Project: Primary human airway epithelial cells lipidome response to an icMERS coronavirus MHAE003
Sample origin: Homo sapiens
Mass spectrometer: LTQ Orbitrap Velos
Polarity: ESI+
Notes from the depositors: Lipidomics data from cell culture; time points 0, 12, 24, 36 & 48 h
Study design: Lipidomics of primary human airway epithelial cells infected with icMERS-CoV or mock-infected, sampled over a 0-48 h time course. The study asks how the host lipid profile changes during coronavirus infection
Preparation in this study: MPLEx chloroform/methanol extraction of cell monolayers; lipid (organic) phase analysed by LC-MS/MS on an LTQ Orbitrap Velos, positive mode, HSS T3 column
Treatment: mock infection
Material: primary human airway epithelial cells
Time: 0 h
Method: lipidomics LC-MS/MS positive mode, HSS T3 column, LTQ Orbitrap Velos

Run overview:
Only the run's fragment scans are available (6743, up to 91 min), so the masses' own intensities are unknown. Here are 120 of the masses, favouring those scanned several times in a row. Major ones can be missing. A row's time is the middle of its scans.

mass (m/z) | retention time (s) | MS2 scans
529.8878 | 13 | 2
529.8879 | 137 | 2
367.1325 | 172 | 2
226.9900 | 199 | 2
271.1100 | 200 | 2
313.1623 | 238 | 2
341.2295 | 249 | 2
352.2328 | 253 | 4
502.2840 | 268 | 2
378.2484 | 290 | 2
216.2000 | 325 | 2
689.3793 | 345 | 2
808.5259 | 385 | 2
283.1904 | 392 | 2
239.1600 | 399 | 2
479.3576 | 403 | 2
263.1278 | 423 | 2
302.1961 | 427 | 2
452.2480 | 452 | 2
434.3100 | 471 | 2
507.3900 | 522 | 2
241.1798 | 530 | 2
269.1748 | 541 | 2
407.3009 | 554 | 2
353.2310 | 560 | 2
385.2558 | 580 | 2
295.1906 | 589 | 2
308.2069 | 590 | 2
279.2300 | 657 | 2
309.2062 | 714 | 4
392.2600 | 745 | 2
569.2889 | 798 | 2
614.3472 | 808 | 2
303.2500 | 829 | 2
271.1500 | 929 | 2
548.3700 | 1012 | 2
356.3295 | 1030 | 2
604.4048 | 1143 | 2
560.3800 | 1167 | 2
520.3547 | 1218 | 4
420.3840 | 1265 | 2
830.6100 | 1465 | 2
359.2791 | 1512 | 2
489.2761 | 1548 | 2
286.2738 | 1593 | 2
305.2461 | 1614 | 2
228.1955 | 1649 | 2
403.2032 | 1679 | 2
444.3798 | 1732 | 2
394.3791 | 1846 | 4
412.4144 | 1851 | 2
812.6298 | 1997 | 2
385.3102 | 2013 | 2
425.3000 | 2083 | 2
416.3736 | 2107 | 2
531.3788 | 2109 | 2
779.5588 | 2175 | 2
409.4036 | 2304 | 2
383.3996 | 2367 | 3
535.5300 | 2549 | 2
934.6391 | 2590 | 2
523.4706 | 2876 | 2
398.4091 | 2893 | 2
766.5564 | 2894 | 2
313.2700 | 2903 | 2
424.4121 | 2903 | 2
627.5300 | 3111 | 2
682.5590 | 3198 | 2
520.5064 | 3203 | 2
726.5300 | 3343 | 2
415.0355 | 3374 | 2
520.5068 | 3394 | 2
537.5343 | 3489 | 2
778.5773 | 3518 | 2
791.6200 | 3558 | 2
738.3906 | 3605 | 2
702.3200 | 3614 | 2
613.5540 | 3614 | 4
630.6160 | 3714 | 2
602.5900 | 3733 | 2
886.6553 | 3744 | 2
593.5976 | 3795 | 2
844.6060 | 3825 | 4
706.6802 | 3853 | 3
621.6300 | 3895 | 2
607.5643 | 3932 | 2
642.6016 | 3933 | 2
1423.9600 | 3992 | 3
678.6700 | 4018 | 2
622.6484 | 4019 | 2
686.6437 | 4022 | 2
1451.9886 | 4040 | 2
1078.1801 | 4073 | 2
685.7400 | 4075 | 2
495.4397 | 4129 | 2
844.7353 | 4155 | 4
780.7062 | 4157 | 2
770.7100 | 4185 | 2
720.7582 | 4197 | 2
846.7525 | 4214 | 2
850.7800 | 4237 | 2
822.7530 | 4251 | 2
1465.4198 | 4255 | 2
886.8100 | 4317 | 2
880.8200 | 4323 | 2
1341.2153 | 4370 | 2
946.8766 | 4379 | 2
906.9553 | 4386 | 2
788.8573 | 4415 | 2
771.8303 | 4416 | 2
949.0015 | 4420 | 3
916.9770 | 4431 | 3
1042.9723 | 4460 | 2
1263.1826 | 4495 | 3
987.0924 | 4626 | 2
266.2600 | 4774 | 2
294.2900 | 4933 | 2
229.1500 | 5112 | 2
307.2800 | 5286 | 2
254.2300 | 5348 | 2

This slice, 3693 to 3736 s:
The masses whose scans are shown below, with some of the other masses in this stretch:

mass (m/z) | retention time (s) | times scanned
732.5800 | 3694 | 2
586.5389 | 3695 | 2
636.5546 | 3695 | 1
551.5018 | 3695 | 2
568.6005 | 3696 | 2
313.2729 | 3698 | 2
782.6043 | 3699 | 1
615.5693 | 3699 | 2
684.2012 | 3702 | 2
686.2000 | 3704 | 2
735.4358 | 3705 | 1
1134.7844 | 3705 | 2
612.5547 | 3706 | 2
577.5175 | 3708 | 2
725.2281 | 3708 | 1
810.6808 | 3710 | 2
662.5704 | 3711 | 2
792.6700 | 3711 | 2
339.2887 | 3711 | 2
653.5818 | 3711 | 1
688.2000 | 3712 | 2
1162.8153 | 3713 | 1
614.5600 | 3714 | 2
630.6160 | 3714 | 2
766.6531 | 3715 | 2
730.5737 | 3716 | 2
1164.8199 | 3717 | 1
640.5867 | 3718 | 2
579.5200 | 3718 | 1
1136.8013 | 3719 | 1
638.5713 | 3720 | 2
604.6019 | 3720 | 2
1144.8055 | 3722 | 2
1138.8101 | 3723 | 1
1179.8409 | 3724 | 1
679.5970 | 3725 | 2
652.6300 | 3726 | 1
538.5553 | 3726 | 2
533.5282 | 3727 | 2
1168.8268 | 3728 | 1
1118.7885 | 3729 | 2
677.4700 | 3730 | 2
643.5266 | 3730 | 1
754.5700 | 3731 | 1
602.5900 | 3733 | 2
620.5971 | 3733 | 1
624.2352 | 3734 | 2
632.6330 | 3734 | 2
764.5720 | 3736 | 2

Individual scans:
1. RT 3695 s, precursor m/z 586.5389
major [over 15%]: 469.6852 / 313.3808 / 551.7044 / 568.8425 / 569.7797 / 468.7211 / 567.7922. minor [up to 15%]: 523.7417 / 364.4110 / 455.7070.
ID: Ion formula probably C35H72NO5+. This scan alone may not settle the call. Much of the strong signal is not assigned to this ion.

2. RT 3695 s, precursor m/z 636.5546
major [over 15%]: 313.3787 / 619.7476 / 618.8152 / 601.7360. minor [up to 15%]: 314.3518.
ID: Ion formula probably C39H74NO5+. This scan alone may not settle the call. Much of the strong signal is not assigned to this ion.

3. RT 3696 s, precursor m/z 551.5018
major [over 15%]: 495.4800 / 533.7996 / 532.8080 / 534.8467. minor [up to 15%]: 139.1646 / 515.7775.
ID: Likely inorganic or metal-containing ion. Estimated probability 0.65.

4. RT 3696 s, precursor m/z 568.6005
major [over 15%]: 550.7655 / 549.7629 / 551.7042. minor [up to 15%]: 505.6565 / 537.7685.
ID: Likely inorganic or metal-containing ion. This scan alone may not settle the call. Estimated probability 0.73.

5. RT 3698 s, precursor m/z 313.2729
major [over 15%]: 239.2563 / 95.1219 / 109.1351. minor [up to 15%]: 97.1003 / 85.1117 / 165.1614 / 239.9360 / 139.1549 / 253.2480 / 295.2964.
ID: Composition C19H37O3+; not identified further. This scan alone may not settle the call.

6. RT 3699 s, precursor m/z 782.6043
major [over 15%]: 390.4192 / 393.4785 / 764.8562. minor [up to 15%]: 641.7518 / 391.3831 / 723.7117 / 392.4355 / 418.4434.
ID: Ion formula probably C45H85NO7P+. This scan alone may not settle the call.

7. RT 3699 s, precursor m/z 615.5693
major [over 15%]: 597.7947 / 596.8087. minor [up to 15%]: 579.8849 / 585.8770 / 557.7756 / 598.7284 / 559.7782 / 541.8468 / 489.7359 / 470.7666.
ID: Likely inorganic or metal-containing ion. Estimated probability 0.65.

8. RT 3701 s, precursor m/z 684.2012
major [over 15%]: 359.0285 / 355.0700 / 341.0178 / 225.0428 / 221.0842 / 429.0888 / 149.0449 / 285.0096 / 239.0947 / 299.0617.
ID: Likely siloxane background ion. Estimated probability 0.95.

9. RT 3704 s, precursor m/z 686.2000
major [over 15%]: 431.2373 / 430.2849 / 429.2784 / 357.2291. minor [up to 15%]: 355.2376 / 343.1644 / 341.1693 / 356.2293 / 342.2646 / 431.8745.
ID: Likely siloxane background ion. This scan alone may not settle the call. Estimated probability 0.93.

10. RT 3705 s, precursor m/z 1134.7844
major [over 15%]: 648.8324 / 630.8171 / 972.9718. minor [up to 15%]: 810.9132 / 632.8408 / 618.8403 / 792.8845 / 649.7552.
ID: Composition C60H112NO18+; not identified further. This scan alone may not settle the call.

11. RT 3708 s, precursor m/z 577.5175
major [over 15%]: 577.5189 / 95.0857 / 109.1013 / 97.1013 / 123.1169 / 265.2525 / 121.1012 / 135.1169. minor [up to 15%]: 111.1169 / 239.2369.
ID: Composition C37H69O4+; not identified further. Estimated probability 1.00. Likely class: Glycerolipids.
Fragment ions:
- 95.0857 = C7H11+
- 97.1013 = C7H13+
- 109.1013 = C8H13+
- 111.1169 = C8H15+
- 121.1012 = C9H13+
- 123.1169 = C9H15+
- 135.1169 = C10H15+
- 239.2369 = C16H31O+
- 265.2525 = C18H33O+
- 577.5189 = C37H69O4+ (precursor)

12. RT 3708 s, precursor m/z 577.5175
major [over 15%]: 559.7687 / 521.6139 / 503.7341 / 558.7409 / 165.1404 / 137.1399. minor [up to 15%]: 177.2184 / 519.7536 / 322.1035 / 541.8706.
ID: Likely inorganic or metal-containing ion. Estimated probability 0.65.

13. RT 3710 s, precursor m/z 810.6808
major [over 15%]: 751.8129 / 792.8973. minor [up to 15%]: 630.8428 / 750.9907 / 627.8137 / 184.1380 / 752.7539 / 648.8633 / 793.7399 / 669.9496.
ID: Ion formula probably C48H92NO8+. This ion alone may not settle the call. Much of the strong signal is not assigned to this ion.

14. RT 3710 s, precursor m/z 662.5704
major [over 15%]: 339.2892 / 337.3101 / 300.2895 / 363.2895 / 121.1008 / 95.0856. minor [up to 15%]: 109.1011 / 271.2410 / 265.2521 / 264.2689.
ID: Composition C41H76NO5+; not identified further. Estimated probability 1.00.
Fragment ions:
- 95.0856 = C7H11+
- 109.1011 = C8H13+
- 121.1008 = C9H13+
- 264.2689 = C18H34N+
- 265.2521 = C18H33O+
- 271.2410 = C20H31+
- 300.2895 = C18H38NO2+
- 337.3101 = C22H41O2+
- 339.2892 = C21H39O3+
- 363.2895 = C23H39O3+

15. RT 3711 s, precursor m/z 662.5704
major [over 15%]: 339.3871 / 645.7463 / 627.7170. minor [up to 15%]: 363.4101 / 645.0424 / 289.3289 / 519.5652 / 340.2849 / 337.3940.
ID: Ion formula probably C41H76NO5+. Much of the strong signal is not assigned to this ion.

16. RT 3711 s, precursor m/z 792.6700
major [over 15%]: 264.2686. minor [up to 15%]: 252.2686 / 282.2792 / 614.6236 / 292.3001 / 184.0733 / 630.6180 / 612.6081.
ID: Probably HexCer 42:2;O2, C48H91NO8, as [M+H-H2O]+. Estimated probability 0.82.
Fragment ions:
- 252.2686 = C17H34N+
- 264.2686 = C18H34N+
- 282.2792 = C18H36NO+
- 292.3001 = C20H38N+
- 614.6236 = C42H80NO+

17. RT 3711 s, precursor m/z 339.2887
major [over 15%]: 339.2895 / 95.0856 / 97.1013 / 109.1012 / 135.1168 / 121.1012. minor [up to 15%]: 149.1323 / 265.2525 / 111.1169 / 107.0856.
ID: Composition C21H39O3+; not identified further. May be an in-source fragment. Estimated probability 1.00.
Fragment ions:
- 95.0856 = C7H11+
- 97.1013 = C7H13+
- 107.0856 = C8H11+
- 109.1012 = C8H13+
- 111.1169 = C8H15+
- 121.1012 = C9H13+
- 135.1168 = C10H15+
- 149.1323 = C11H17+
- 265.2525 = C18H33O+
- 339.2895 = C21H39O3+ (precursor)

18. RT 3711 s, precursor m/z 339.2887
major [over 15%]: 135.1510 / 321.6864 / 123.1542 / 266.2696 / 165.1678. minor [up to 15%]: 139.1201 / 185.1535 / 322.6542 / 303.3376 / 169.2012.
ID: Composition C21H39O3+; not identified further. This scan alone may not settle the call. Much of the strong signal is not assigned to this ion.

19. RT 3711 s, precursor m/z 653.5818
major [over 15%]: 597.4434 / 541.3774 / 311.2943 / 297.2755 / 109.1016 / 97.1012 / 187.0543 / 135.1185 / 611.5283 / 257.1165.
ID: Small ions: 109.1016 C8H13+, 97.1012 C7H13+.

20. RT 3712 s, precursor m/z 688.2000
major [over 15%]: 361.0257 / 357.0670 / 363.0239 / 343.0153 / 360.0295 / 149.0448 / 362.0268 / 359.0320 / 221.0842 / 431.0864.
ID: No annotation.

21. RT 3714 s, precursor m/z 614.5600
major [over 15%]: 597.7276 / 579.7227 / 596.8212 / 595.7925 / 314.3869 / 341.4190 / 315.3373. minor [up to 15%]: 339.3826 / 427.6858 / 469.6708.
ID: Likely inorganic or metal-containing ion. Estimated probability 0.65.

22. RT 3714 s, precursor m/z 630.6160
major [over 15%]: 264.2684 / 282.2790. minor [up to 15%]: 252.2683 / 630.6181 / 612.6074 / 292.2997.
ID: Lipid: Cer 18:1;O2/24:1 (C42H81NO3, [M+H-H2O]+).
Fragment ions:
- 252.2683 = C17H34N+
- 264.2684 = C18H34N+
- 282.2790 = C18H36NO+
- 612.6074 = C42H78NO+
- 630.6181 = C42H80NO2+ (precursor)

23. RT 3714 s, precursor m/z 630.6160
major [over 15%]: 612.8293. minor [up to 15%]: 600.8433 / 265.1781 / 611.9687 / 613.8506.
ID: Composition C42H80NO2+; not identified further. This scan alone may not settle the call. Much of the strong signal is not assigned to this ion.

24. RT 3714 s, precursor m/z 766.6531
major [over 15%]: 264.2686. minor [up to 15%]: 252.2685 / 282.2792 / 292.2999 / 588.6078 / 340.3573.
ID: Ion C46H88NO7+, likely [M+H-H2O]+ of C46H89NO8; structure open. Estimated probability 0.98.
Fragment ions:
- 252.2685 = C17H34N+
- 264.2686 = C18H34N+
- 282.2792 = C18H36NO+
- 292.2999 = C20H38N+

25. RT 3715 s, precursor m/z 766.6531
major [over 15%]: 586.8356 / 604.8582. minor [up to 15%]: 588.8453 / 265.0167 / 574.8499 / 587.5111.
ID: Composition C46H88NO7+; not identified further. This scan alone may not settle the call. Much of the strong signal is not assigned to this ion.

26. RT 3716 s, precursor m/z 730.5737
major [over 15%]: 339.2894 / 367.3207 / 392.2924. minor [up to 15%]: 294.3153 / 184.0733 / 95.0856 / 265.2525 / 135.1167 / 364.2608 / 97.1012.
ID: Composition C41H81NO7P+; not identified further. Estimated probability 0.99.
Fragment ions:
- 294.3153 = C20H40N+
- 339.2894 = C21H39O3+
- 367.3207 = C23H43O3+

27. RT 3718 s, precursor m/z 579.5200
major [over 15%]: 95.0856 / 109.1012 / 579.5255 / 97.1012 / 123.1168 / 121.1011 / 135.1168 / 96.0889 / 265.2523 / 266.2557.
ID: Small ions: 135.1168 C10H15+, 123.1168 C9H15+, 121.1011 C9H13+, 109.1012 C8H13+, 97.1012 C7H13+, 95.0856 C7H11+.

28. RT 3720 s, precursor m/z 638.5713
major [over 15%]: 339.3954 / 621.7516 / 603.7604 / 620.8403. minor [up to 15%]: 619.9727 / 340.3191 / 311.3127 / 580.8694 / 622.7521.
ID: Composition C39H76NO5+; not identified further. This scan alone may not settle the call. Much of the strong signal is not assigned to this ion.

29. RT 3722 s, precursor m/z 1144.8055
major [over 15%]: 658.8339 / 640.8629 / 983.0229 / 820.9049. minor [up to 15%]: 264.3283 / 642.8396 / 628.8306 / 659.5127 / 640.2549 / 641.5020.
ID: Ion formula probably C62H114NO17+. This scan alone may not settle the call.

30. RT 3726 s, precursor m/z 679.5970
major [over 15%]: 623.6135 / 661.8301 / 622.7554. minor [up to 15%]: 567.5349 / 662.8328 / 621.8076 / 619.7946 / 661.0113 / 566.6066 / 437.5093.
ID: Likely inorganic or metal-containing ion. Estimated probability 0.65.

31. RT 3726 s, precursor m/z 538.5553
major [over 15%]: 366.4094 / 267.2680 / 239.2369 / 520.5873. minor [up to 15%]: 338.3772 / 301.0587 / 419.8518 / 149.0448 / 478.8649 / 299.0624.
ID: Ion C35H72NO2+, likely [M+H]+ of C35H71NO2; structure open. Estimated probability 0.74.
Fragment ions:
- 239.2369 = C16H31O+
- 267.2680 = C18H35O+
- 338.3772 = C23H48N+
- 366.4094 = C25H52N+

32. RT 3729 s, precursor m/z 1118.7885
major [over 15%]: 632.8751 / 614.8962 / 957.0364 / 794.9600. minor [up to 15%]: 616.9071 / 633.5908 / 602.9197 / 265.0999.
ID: Composition C60H112NO17+; not identified further. This scan alone may not settle the call. Much of the strong signal is not assigned to this ion.

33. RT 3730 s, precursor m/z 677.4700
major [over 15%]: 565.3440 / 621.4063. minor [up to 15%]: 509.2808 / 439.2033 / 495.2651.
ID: Ion formula probably C43H66O4P+. Estimated probability 0.52.
Fragment ions:
- 439.2033 = C26H32O4P+
- 509.2808 = C31H42O4P+
- 565.3440 = C35H50O4P+
- 621.4063 = C39H58O4P+

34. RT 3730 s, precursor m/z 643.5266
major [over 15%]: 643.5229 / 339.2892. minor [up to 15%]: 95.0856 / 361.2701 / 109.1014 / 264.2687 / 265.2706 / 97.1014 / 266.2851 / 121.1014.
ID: Ion formula probably C39H72NaO5+.
Fragment ions:
- 95.0856 = C7H11+
- 97.1014 = C7H13+
- 109.1014 = C8H13+
- 121.1014 = C9H13+
- 339.2892 = C21H39O3+
- 361.2701 = C21H38NaO3+
- 643.5229 = C39H72NaO5+ (precursor)

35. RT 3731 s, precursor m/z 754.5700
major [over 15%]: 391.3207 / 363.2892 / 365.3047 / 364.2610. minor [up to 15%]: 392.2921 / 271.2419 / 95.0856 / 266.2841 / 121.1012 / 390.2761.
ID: Composition C43H81NO7P+; not identified further. Estimated probability 1.00.
Fragment ions:
- 95.0856 = C7H11+
- 121.1012 = C9H13+
- 266.2841 = C18H36N+
- 271.2419 = C20H31+
- 363.2892 = C23H39O3+
- 364.2610 = C18H39NO4P+
- 365.3047 = C23H41O3+
- 390.2761 = C20H41NO4P+
- 391.3207 = C25H43O3+
- 392.2921 = C20H43NO4P+

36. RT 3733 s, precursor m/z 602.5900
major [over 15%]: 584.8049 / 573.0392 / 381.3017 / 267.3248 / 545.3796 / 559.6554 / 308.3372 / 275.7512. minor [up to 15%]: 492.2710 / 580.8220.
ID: Ion formula probably C40H76NO2+. This scan alone may not settle the call. Much of the strong signal is not assigned to this ion.

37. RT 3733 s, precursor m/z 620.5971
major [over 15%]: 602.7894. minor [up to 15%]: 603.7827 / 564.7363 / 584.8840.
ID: Likely inorganic or metal-containing ion. Estimated probability 0.65.

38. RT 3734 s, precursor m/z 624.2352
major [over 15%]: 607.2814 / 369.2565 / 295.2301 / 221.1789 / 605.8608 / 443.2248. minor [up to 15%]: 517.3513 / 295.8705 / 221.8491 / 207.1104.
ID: Likely siloxane background ion. This scan alone may not settle the call. Estimated probability 0.93.

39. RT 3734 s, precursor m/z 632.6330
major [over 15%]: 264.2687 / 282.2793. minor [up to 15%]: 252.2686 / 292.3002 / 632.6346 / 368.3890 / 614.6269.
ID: ceramide; Cer 18:1;O2/24:0; C42H83NO3; [M+H-H2O]+.
Fragment ions:
- 252.2686 = C17H34N+
- 264.2687 = C18H34N+
- 282.2793 = C18H36NO+
- 292.3002 = C20H38N+
- 632.6346 = C42H82NO2+ (precursor)

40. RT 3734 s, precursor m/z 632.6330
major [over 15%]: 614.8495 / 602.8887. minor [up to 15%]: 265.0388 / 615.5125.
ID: Composition C42H82NO2+; not identified further. This scan alone may not settle the call. Much of the strong signal is not assigned to this ion.

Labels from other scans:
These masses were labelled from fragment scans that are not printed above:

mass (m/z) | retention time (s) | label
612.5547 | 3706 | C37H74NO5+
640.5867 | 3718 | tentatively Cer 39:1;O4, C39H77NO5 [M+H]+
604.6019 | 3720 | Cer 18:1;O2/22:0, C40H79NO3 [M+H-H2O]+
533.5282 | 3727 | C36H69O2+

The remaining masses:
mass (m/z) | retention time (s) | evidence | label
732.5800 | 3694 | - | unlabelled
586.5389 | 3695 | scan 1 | tentatively C35H72NO5+ (the spectrum may be mixed)
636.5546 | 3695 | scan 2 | tentatively C39H74NO5+ (the spectrum may be mixed)
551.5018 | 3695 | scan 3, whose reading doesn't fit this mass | unlabelled
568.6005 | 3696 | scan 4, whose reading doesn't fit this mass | unlabelled
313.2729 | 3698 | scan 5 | probably C19H37O3+
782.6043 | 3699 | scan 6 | tentatively C45H85NO7P+
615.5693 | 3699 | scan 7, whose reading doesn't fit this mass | unlabelled
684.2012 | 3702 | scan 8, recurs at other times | probably a siloxane background ion (perhaps background, or a peak's tail)
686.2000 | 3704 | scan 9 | probably a siloxane background ion
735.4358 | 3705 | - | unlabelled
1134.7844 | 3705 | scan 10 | probably C60H112NO18+
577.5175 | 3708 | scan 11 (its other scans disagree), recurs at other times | C37H69O4+ (perhaps background, or a peak's tail)
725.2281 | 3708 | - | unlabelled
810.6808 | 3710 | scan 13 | tentatively C48H92NO8+ (the spectrum may be mixed)
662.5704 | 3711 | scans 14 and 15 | C41H76NO5+
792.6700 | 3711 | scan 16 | likely HexCer 42:2;O2, C48H91NO8 [M+H-H2O]+
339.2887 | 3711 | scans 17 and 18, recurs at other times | C21H39O3+ (perhaps background, or a peak's tail)
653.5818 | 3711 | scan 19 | unlabelled
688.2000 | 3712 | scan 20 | unlabelled
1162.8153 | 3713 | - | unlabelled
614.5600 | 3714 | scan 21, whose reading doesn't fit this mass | unlabelled
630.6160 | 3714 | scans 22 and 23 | Cer 18:1;O2/24:1, C42H81NO3 [M+H-H2O]+
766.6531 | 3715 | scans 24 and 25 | probably C46H89NO8 [M+H-H2O]+
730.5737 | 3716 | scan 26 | C41H81NO7P+
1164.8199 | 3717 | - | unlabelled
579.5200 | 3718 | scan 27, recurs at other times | unlabelled (perhaps background, or a peak's tail)
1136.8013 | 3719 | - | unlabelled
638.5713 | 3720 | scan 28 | probably C39H76NO5+ (the spectrum may be mixed)
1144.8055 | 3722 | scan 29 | tentatively C62H114NO17+
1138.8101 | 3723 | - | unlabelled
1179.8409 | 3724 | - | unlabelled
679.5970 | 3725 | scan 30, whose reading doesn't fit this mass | unlabelled
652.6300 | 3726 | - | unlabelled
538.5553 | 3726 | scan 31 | probably C35H71NO2 [M+H]+
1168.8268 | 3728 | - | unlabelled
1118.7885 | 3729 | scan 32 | probably C60H112NO17+ (the spectrum may be mixed)
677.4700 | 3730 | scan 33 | tentatively C43H66O4P+
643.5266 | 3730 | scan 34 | tentatively C39H72NaO5+
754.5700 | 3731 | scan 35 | C43H81NO7P+
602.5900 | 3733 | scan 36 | tentatively C40H76NO2+ (the spectrum may be mixed)
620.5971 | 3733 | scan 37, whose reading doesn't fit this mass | unlabelled
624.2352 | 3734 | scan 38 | probably a siloxane background ion
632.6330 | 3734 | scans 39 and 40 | Cer 18:1;O2/24:0, C42H83NO3 [M+H-H2O]+
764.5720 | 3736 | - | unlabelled